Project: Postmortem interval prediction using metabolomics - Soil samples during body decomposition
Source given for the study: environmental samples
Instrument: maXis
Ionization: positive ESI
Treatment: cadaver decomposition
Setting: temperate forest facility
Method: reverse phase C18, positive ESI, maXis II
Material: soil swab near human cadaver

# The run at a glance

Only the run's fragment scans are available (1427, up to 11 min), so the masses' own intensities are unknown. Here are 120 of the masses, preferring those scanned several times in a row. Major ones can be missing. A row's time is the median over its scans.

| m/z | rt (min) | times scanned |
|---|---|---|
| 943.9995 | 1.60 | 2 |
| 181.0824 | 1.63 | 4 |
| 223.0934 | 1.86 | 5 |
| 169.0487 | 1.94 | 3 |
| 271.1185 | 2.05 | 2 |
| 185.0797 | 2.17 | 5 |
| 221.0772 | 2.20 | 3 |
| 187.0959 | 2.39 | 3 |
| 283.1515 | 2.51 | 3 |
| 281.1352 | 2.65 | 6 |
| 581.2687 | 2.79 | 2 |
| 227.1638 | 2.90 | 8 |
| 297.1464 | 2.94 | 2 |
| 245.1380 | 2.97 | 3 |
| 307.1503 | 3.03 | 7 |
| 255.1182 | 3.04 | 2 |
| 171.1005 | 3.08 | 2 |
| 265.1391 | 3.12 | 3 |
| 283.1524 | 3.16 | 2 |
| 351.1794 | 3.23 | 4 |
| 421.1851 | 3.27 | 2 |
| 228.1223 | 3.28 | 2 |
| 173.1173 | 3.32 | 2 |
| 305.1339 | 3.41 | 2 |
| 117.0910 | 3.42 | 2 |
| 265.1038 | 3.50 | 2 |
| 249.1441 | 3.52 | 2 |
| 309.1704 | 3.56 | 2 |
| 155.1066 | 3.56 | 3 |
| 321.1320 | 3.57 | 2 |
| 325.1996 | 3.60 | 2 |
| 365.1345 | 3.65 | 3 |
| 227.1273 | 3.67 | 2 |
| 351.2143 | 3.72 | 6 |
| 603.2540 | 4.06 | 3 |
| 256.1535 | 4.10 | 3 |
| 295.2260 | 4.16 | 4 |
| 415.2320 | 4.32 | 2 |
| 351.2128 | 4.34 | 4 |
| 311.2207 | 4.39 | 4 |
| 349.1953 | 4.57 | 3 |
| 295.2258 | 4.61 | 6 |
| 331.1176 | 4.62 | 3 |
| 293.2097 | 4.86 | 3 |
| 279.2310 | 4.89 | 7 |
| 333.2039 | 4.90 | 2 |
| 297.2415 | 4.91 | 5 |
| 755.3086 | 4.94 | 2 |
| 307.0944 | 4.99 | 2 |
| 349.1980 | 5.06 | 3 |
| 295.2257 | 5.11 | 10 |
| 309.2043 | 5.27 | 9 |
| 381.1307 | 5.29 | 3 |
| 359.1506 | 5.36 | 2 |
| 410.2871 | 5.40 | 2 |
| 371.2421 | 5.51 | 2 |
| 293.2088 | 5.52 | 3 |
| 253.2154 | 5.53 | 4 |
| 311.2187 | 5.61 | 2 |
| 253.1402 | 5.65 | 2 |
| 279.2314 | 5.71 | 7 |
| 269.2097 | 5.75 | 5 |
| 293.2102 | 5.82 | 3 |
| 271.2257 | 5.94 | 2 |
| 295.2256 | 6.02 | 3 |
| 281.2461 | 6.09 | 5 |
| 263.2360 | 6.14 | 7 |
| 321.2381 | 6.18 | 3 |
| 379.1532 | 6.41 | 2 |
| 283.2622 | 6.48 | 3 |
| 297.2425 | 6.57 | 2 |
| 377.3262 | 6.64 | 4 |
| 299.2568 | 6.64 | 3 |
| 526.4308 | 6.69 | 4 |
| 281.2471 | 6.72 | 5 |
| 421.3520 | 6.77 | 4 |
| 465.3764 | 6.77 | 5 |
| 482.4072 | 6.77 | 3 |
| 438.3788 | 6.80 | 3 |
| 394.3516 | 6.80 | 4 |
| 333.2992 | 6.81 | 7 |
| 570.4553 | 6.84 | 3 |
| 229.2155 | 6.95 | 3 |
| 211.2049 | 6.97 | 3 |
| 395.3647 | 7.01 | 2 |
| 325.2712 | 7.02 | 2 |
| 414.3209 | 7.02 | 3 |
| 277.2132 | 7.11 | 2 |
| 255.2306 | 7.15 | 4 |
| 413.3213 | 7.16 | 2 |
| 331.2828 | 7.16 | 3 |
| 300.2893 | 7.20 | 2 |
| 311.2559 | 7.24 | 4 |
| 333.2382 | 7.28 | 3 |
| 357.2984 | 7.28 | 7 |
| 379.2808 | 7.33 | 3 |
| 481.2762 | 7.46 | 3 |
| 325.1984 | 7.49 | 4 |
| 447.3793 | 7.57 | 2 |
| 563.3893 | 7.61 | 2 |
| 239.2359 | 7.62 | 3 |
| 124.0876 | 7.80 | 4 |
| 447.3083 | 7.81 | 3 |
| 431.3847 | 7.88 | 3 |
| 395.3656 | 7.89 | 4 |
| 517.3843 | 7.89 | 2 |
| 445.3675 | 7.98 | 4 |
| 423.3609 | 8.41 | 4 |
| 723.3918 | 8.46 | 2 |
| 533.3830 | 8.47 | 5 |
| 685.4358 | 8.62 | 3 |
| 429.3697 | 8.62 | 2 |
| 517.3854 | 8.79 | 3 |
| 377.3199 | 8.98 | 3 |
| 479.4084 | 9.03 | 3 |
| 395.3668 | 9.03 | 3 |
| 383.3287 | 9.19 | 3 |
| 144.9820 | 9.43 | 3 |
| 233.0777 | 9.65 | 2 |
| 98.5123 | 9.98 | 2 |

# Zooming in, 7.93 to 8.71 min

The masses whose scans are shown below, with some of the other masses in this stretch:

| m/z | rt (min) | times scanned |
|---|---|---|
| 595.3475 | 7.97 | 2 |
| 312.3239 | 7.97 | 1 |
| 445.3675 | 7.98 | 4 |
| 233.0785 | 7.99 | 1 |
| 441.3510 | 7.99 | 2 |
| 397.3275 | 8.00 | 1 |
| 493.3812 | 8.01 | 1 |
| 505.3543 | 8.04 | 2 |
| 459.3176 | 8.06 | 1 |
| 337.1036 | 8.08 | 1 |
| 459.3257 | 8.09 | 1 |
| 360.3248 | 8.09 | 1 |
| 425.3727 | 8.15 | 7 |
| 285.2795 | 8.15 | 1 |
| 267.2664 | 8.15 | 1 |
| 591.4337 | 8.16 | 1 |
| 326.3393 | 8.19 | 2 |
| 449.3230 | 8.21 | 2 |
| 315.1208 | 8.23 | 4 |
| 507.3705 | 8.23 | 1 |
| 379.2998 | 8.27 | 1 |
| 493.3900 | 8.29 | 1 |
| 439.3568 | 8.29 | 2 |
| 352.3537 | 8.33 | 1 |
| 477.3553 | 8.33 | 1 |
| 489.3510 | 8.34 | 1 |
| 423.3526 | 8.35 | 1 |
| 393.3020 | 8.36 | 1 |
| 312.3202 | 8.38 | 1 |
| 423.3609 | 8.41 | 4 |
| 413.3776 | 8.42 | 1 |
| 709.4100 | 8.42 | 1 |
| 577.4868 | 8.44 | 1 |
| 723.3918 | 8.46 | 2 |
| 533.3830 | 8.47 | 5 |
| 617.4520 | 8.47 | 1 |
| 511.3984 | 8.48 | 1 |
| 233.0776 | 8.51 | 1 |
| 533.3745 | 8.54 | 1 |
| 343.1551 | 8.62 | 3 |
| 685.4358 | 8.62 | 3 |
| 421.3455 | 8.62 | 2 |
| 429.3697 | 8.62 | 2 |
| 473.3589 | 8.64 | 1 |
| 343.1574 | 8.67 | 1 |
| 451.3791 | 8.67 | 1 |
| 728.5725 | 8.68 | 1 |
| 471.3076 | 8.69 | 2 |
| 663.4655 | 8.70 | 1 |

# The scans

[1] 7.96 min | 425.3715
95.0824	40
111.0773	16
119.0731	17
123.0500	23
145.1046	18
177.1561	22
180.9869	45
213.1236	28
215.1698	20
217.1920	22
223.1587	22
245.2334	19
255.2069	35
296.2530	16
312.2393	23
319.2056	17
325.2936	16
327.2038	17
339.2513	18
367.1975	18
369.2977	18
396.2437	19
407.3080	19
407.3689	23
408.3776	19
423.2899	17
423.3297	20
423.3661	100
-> Tentative composition C30H49O+. A better scan would help confirm this. Some main peaks are unassigned, so the spectrum may be mixed.

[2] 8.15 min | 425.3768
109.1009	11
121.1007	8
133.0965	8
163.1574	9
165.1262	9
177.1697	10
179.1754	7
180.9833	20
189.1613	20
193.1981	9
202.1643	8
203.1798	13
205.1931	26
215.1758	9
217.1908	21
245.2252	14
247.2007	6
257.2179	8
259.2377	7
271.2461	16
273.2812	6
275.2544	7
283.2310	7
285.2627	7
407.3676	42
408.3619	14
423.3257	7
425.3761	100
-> The ion is C30H49O+.

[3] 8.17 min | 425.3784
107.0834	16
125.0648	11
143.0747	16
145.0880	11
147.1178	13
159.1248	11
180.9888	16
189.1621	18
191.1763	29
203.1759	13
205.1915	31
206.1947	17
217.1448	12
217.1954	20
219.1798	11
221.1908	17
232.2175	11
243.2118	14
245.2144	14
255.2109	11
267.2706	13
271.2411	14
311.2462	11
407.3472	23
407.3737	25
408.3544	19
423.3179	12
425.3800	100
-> The ion is C30H49O+. A better scan would help confirm this.

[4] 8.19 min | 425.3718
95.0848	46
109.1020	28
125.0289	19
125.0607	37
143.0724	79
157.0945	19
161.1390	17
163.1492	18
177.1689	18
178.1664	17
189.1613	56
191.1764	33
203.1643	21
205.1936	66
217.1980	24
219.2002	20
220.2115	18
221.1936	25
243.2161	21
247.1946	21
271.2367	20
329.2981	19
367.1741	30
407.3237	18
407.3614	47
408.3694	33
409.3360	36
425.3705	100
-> Mass differences fit H2O to 407.3614. Candidate ion formulas, none certain: C25H49N2O3+, score 0.88. The first would be C25H48N2O3 as [M+H]+. Under C25H49N2O3+: assigned product ions: 407.3614 C25H47N2O2+, 329.2981 C22H37N2+, 271.2367 C15H31N2O2+, 205.1936 C15H25+, 203.1643 C11H23O3+, 191.1764 C9H23N2O2+, 189.1613 C9H21N2O2+, 163.1492 C12H19+, 125.0607 C7H9O2+, 109.1020 C8H13+, 95.0848 C7H11+. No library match.

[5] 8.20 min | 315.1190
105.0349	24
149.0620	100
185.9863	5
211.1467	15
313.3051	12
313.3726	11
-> Likely formula C16H20O5 ([M+Na]+, ion C16H20NaO5+). Some main peaks are unassigned, so the spectrum may be mixed.

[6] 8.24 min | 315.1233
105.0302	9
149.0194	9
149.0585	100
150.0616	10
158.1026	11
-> Likely Diethylene glycol dibenzoate, O=C(OCCOCCOC(=O)c1ccccc1)c1ccccc1 (C18H18O5, [M+H]+).
Assigned peaks: 149.0585: C9H9O2+
Structure candidates for C18H18O5 [M+H]+, most likely first: 0.88 Diethylene glycol dibenzoate, O=C(OCCOCCOC(=O)c1ccccc1)c1ccccc1; 0.12 other

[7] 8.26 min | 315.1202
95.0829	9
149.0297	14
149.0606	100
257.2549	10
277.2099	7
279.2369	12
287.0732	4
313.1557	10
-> Likely formula C16H20O5 ([M+Na]+, ion C16H20NaO5+). A better scan would help confirm this.
Assigned peaks: 149.0606: C9H9O2+
Structure candidates for C16H20O5 [M+Na]+, most likely first: 0.33 2-[2-(2-prop-2-ynoxyethoxy)ethoxy]ethyl benzoate, C#CCOCCOCCOCCOC(=O)c1ccccc1; 0.67 other

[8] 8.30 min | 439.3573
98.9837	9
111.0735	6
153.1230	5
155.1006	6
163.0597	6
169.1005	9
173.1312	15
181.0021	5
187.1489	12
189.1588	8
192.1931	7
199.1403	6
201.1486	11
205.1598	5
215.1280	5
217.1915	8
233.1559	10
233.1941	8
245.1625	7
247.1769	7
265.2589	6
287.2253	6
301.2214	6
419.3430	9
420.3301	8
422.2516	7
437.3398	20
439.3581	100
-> Tentative composition C30H47O2+. A better scan would help confirm this.

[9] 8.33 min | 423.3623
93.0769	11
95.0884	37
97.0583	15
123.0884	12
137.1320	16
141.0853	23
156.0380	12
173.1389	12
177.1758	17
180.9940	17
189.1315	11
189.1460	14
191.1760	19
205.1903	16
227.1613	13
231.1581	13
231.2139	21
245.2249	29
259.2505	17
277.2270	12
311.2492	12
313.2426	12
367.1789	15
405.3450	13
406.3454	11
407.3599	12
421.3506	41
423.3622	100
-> Tentative composition C30H47O+. A better scan would help confirm this. Some main peaks are unassigned, so the spectrum may be mixed.

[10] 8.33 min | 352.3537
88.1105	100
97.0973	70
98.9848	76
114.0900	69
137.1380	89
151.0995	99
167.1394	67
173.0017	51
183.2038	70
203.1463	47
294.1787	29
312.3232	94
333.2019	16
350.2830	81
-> Low-mass fragments fit 88.1105 C5H14N+. Candidate ion formulas, none certain: C23H46NO+, score 0.20. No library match.

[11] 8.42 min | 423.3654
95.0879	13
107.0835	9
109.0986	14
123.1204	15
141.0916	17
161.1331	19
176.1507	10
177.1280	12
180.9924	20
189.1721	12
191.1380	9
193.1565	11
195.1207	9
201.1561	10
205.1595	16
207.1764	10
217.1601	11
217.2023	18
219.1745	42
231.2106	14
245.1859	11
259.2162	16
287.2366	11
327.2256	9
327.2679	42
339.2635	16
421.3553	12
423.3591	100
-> Tentative composition C30H47O+. A better scan would help confirm this.

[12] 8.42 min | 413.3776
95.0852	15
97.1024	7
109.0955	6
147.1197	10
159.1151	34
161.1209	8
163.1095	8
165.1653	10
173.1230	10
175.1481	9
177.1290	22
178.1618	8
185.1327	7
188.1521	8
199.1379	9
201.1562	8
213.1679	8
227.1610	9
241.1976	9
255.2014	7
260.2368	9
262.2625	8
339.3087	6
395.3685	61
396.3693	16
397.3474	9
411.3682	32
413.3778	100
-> The ion is C29H49O+.
Assigned peaks: 95.0852: C7H11+; 97.1024: C7H13+; 159.1151: C12H15+; 165.1653: C12H21+; 175.1481: C13H19+; 177.1290: C12H17O+; 185.1327: C14H17+; 241.1976: C18H25+; 395.3685: C29H47+; 397.3474: C28H45O+; 413.3778: precursor
Structure candidates for C29H48O [M+H]+, most likely first: 0.07 C=CCC(C)CCCC(C)C1CCC2C3=C(CCC21C)C1(C)CCC(O)CC1CC3; 0.04 4,4-dimethyl-5alpha-cholesta-8,24-dien-3beta-ol, CC(C)=CCCC(C)C1CCC2C3=C(CCC21C)C1(C)CCC(O)C(C)(C)C1CC3; 0.89 other

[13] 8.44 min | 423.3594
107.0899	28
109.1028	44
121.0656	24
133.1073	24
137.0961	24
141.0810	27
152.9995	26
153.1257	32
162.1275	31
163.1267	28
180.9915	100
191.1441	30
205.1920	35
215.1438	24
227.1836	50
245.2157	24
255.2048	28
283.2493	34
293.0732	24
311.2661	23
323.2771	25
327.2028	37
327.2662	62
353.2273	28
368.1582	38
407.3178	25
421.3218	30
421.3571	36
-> Tentative composition C30H47O+. A better scan would help confirm this. Some main peaks are unassigned, so the spectrum may be mixed.

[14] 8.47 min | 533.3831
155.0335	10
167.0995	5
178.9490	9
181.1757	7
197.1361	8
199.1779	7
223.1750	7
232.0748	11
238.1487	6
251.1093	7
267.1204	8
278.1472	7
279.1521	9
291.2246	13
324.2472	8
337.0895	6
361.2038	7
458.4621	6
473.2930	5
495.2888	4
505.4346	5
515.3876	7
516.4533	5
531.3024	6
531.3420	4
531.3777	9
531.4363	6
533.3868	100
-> Tentative composition C30H54NaO6+. This ion alone may not settle the call.

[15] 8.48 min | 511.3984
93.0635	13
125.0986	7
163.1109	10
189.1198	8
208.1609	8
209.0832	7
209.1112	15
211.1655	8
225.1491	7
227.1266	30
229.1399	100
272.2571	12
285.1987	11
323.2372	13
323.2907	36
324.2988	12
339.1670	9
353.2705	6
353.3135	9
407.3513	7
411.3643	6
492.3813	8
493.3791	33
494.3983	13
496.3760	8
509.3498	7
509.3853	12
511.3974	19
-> The ion is C30H55O6+. A better scan would help confirm this. Some main peaks are unassigned, so the spectrum may be mixed.

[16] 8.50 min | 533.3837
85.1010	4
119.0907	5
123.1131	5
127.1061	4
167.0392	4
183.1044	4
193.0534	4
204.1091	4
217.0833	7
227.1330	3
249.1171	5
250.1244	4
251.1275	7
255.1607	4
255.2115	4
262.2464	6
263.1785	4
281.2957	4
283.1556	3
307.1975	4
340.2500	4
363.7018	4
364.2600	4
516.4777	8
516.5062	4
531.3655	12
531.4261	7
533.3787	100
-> Tentative composition C30H54NaO6+. This ion alone may not settle the call.

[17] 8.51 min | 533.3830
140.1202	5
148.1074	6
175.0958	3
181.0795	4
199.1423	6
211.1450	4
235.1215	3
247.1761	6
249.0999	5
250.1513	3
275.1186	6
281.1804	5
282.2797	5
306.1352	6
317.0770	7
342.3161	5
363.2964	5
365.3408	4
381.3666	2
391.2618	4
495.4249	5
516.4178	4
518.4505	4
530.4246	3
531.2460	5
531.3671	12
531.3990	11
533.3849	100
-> Tentative composition C30H54NaO6+. This ion alone may not settle the call.

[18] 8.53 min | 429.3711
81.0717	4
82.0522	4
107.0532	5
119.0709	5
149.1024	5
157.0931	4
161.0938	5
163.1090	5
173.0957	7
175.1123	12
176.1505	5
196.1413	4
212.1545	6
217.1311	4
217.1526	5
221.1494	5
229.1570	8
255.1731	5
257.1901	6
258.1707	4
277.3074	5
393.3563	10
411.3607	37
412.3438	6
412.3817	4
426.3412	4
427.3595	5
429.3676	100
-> Tentative composition C29H49O2+.

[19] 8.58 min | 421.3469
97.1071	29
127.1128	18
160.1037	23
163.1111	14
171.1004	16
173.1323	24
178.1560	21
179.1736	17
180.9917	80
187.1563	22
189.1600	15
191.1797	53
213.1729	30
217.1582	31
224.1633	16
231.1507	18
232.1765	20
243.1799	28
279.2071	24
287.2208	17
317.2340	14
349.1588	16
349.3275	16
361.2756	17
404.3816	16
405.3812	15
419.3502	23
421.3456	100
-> Tentative composition C30H45O+. A better scan would help confirm this. Some main peaks are unassigned, so the spectrum may be mixed.

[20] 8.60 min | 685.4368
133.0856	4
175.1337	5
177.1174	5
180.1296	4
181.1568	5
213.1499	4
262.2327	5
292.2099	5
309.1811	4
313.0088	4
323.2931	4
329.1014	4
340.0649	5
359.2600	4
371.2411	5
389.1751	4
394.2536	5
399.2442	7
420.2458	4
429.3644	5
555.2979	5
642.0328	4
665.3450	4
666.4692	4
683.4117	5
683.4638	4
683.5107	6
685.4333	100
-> Tentative composition C42H63NaO4P+. This ion alone may not settle the call.

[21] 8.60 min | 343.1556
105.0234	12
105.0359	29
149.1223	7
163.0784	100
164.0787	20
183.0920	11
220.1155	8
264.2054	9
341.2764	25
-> The ion is C20H23O5+. A better scan would help confirm this. Some main peaks are unassigned, so the spectrum may be mixed.

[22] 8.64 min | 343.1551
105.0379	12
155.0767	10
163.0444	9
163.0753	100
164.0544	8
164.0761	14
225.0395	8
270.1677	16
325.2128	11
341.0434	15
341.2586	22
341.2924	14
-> Likely Di(propylene glycol) dibenzoate, CC(COCC(C)OC(=O)c1ccccc1)OC(=O)c1ccccc1 (C20H22O5, [M+H]+).

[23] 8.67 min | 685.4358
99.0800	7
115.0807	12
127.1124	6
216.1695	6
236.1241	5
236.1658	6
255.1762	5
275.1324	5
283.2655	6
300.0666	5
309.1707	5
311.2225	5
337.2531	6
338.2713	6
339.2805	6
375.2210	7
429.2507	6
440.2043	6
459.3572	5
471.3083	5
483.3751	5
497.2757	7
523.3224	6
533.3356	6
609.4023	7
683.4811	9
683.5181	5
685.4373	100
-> Likely formula C42H63O4P ([M+Na]+, ion C42H63NaO4P+). This ion alone may not settle the call.
Assigned peaks: 99.0800: C6H11O+; 127.1124: C8H15O+; 255.1762: C18H23O+; 685.4373: precursor

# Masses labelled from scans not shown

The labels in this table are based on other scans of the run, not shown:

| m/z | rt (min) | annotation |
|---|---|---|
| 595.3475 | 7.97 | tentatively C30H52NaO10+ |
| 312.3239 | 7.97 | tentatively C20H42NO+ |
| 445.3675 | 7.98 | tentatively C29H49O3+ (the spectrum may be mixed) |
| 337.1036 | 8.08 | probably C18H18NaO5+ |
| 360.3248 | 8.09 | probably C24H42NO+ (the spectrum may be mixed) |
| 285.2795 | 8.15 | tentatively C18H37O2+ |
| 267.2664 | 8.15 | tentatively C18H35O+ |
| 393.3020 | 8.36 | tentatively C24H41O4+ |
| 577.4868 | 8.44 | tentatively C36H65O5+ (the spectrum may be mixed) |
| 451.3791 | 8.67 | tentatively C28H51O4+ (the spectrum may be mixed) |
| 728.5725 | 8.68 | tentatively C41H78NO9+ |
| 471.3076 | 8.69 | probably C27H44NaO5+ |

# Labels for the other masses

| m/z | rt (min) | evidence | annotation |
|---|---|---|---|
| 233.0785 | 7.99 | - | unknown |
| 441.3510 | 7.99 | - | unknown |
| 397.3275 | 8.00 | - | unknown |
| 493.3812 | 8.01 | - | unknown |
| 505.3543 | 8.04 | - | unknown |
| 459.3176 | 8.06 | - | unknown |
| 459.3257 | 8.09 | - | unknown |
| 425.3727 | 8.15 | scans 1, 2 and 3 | tentatively C30H49O+ (the spectrum may be mixed) |
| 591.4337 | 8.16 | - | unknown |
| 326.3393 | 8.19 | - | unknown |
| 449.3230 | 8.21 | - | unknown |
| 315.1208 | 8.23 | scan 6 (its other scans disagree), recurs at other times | likely Diethylene glycol dibenzoate, C18H18O5 [M+H]+, usually a lab contaminant (perhaps background, or a peak's tail) |
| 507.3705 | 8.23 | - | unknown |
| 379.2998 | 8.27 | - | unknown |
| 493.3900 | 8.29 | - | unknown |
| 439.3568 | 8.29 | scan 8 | tentatively C30H47O2+ |
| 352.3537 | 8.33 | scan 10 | unknown |
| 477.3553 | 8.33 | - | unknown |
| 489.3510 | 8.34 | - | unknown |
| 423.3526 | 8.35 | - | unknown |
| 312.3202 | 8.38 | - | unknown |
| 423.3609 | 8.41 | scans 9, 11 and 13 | tentatively C30H47O+ (the spectrum may be mixed) |
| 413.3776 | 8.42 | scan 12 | C29H49O+ |
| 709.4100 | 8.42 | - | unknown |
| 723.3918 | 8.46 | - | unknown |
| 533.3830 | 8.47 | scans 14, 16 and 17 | tentatively C30H54NaO6+ |
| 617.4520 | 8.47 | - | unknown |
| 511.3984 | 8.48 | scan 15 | probably C30H55O6+ (the spectrum may be mixed) |
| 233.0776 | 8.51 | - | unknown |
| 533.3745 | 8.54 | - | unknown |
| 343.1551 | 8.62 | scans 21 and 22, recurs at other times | likely Di(propylene glycol) dibenzoate, C20H22O5 [M+H]+, usually a lab contaminant (perhaps background, or a peak's tail) |
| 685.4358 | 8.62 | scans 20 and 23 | probably C42H63O4P [M+Na]+ |
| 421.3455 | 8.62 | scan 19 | tentatively C30H45O+ (the spectrum may be mixed) |
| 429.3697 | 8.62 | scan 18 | tentatively C29H49O2+ |
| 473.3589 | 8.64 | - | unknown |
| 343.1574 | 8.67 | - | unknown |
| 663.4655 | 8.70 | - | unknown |